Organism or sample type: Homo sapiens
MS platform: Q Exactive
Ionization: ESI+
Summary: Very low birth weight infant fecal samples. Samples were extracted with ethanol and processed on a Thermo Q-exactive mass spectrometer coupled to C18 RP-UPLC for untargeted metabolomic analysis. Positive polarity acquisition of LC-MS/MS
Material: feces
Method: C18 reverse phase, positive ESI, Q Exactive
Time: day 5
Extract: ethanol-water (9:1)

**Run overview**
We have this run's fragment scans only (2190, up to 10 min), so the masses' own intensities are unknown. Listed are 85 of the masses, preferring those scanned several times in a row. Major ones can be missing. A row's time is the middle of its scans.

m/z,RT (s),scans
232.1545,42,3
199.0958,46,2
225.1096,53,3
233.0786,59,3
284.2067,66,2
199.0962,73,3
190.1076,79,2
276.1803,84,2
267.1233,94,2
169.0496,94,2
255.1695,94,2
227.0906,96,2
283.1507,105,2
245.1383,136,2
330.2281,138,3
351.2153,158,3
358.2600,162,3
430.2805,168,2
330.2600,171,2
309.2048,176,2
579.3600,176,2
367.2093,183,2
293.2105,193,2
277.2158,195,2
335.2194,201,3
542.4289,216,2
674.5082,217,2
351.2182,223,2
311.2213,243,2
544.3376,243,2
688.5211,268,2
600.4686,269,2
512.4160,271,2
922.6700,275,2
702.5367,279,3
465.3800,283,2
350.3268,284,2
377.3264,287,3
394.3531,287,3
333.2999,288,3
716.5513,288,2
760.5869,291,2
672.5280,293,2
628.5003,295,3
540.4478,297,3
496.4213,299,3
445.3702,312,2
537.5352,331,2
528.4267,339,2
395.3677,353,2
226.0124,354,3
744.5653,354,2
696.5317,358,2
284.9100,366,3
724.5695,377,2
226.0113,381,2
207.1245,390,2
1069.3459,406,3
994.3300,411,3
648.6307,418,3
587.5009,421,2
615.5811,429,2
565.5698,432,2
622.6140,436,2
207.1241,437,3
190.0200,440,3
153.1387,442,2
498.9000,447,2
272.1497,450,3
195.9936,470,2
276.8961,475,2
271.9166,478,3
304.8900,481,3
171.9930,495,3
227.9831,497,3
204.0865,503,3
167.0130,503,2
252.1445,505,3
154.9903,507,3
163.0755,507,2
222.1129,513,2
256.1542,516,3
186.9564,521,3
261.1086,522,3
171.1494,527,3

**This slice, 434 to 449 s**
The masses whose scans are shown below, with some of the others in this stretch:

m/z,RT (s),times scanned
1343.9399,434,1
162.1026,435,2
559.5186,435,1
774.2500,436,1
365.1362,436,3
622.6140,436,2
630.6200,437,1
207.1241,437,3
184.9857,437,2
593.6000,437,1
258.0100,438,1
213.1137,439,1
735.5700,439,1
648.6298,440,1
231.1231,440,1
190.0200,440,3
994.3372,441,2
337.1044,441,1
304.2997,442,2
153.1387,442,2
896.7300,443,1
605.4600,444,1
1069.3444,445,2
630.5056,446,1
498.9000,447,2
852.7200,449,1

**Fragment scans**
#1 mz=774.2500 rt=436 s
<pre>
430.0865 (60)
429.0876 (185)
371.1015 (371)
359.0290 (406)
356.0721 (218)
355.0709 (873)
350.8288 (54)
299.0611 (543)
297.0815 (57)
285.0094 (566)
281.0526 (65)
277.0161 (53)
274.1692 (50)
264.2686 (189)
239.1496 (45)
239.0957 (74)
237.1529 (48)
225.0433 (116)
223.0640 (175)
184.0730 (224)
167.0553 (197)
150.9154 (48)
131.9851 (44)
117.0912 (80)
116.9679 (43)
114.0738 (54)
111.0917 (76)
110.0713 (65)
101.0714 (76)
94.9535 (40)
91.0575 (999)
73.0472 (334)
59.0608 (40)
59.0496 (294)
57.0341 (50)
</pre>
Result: Likely siloxane background ion. (p = 0.95)

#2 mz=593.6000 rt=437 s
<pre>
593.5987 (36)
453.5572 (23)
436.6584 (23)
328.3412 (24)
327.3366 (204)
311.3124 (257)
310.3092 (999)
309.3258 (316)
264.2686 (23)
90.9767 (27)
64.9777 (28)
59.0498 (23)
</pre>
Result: Likely CCCCCCCCCCCCCCCCCC(=O)NCCNC(=O)CCCCCCCCCCCCCCCCC or a close isomer (C38H76N2O2, [M+H]+). (p = 0.75). Likely class: Fatty Acyls.
Assigned peaks: 309.3258 C20H41N2+; 310.3092 C20H40NO+; 327.3366 C20H43N2O+; 593.5987 C38H77N2O2+ (precursor)

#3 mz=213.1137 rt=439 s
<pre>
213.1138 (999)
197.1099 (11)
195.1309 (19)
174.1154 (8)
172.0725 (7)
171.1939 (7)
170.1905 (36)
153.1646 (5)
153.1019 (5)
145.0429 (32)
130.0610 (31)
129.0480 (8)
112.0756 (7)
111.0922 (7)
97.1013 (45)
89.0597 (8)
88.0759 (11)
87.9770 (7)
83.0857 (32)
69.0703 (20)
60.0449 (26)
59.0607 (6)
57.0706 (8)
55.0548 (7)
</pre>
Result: Ion formula probably C12H13N4+. This ion alone may not settle the call.

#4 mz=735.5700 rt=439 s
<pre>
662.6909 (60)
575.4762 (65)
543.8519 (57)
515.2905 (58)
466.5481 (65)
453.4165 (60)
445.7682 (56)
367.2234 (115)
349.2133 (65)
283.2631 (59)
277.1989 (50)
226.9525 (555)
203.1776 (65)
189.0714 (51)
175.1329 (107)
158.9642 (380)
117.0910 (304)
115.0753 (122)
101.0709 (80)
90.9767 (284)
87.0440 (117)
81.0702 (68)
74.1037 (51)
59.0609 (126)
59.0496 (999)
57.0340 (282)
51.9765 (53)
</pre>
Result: Low-mass fragments fit 101.0709 C4H9N2O+, 87.0440 C4H7O2+, 81.0702 C6H9+, 59.0609 C2H7N2+, 59.0496 C3H7O+, 57.0340 C3H5O+.

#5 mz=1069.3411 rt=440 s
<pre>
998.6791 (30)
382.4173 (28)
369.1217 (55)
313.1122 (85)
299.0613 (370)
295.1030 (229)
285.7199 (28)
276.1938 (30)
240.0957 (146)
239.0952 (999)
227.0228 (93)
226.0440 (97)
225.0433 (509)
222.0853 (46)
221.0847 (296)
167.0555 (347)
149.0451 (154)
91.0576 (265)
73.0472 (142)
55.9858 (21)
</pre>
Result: Likely siloxane background ion. (p = 0.95)

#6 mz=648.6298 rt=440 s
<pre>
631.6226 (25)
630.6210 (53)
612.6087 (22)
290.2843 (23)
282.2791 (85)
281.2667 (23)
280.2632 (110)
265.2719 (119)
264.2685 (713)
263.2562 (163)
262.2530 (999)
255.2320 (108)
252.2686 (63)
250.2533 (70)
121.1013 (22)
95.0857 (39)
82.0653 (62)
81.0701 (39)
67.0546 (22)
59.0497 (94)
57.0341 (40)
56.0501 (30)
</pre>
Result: Cer 42:2;O2, C42H81NO3, [M+H]+; ceramide by its class-specific fragments. Only the total of carbons and double bonds is known.
Assigned peaks: 57.0341 C3H5O+; 59.0497 C3H7O+; 82.0653 C5H8N+; 250.2533 C17H32N+; 252.2686 C17H34N+; 255.2320 C16H31O2+; 262.2530 C18H32N+; 264.2685 C18H34N+; 280.2632 C18H34NO+; 282.2791 C18H36NO+; 630.6210 C42H80NO2+

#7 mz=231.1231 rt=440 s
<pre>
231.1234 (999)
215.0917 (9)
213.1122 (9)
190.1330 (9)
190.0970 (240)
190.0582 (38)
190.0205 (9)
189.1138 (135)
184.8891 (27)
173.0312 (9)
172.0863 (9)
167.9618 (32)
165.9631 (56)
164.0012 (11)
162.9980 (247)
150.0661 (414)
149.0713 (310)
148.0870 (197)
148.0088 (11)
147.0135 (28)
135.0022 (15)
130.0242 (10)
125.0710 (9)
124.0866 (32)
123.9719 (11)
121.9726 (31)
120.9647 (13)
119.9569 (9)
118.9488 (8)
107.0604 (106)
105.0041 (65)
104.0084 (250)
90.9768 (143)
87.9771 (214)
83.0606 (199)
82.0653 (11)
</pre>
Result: Ion formula probably C12H15N4O+. The call may need more than this one scan. (p = 0.81).
Assigned peaks: 83.0606 C4H7N2+; 107.0604 C6H7N2+; 124.0866 C6H10N3+; 148.0870 C8H10N3+; 149.0713 C8H9N2O+; 150.0661 C7H8N3O+; 189.1138 C10H13N4+; 190.0970 C10H12N3O+; 231.1234 C12H15N4O+ (precursor)

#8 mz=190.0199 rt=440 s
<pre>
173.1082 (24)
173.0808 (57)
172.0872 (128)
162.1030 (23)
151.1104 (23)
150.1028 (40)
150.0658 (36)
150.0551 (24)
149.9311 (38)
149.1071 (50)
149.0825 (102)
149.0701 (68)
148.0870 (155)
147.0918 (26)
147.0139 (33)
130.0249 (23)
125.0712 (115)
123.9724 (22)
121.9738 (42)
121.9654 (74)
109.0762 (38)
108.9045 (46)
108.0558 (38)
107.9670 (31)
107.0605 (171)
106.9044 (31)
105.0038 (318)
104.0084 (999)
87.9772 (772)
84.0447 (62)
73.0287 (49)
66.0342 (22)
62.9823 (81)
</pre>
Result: Not annotated.

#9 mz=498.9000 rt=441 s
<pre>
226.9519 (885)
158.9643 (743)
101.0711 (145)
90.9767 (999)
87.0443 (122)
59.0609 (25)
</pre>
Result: Likely salt cluster ion. (p = 0.96)

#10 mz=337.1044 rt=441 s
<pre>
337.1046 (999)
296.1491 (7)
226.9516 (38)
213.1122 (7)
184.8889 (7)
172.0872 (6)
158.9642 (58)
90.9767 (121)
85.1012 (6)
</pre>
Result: The ion is C18H18NaO5+. This ion alone may not settle the call.

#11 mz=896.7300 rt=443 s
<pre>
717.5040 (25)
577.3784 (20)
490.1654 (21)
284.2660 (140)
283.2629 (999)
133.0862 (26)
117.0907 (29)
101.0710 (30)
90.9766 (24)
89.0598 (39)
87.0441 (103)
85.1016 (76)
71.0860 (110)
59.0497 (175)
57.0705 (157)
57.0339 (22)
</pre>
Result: Low-mass fragments fit 87.0441 C4H7O2+, 85.1016 C6H13+, 71.0860 C5H11+, 59.0497 C3H7O+, 57.0705 C4H9+.

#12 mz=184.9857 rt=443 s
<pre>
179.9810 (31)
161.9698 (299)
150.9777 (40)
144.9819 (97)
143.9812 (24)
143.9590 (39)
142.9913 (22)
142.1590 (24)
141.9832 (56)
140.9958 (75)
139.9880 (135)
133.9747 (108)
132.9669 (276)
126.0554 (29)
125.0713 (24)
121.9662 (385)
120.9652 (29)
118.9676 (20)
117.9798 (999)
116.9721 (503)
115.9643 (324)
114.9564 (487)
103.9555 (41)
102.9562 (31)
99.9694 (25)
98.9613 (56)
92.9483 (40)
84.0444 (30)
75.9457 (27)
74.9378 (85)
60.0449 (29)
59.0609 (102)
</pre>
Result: Likely inorganic or metal-containing ion. (p = 0.80)

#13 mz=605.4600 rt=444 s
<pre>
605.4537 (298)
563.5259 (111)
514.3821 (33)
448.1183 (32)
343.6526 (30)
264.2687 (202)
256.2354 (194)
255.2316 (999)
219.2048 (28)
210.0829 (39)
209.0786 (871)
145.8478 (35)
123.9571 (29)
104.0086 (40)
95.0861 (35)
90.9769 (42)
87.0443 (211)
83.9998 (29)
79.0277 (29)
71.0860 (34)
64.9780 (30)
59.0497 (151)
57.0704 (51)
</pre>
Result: Low-mass fragments fit 87.0443 C4H7O2+, 59.0497 C3H7O+, 57.0704 C4H9+.

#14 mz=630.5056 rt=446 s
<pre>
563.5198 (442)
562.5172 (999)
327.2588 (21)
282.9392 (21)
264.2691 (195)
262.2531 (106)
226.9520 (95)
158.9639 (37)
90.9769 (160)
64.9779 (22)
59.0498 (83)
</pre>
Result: Likely inorganic or metal-containing ion. (p = 0.80)

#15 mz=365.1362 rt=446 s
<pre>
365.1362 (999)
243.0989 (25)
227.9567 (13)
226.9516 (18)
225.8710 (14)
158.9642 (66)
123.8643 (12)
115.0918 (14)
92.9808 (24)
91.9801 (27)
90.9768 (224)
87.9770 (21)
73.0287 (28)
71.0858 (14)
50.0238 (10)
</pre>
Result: The ion is C20H22NaO5+. This ion alone may not settle the call.

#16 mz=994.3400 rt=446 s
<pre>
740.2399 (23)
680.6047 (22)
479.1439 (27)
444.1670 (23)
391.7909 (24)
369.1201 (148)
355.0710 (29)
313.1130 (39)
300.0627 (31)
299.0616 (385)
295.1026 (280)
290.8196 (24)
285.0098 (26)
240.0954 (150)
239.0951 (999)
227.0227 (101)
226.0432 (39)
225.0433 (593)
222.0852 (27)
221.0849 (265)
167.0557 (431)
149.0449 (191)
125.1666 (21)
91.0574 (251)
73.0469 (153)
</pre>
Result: Likely siloxane background ion. (p = 0.95)

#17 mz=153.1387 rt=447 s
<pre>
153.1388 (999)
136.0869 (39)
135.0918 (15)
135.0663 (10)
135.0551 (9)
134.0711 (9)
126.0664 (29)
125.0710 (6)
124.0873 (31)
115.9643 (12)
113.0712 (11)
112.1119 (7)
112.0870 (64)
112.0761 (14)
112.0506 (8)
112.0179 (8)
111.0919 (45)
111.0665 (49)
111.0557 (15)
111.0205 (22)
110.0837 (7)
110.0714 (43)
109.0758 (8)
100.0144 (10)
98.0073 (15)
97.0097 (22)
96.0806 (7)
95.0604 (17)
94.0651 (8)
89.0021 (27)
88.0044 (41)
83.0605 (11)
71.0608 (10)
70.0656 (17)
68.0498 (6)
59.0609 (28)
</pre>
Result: Ion formula probably C9H17N2+. This scan alone may not settle the call.

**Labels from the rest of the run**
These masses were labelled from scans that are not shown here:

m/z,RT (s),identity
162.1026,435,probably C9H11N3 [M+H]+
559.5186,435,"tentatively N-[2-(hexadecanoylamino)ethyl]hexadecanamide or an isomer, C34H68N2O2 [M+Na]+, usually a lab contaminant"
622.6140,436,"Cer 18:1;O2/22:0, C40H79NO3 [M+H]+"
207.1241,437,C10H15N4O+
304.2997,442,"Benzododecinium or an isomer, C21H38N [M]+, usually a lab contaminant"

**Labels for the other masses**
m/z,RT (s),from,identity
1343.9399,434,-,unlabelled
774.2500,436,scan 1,probably a siloxane background ion
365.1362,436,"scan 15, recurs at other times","probably C20H22NaO5+ (perhaps background, or a peak's tail)"
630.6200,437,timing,probably [M+H-H2O]+ of the molecule that gives 648.6298 (Cer 42:2;O2)
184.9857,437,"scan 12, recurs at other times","probably an inorganic or metal-containing ion (perhaps background, or a peak's tail)"
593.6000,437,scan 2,"likely CCCCCCCCCCCCCCCCCC(=O)NCCNC(=O)CCCCCCCCCCCCCCCCC or an isomer, C38H76N2O2 [M+H]+, usually a lab contaminant"
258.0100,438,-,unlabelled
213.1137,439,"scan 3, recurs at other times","tentatively C12H13N4+ (perhaps background, or a peak's tail)"
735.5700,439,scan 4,unlabelled
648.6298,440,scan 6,"Cer 42:2;O2, C42H81NO3 [M+H]+"
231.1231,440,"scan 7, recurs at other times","tentatively C12H15N4O+ (perhaps background, or a peak's tail)"
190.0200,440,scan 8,unlabelled
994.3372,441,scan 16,probably a siloxane background ion
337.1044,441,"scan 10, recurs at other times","probably C18H18NaO5+ (perhaps background, or a peak's tail)"
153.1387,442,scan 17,tentatively C9H17N2+
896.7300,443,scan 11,unlabelled
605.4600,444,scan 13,unlabelled
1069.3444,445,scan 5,probably a siloxane background ion
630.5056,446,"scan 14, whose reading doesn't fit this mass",unlabelled
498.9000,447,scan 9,probably a salt cluster ion
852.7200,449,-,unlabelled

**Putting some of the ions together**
- At 440 s, 2 masses probably come from one molecule, Cer 42:2;O2 (C42H81NO3): 648.6298 [M+H]+ and 630.6200 [M+H-H2O]+.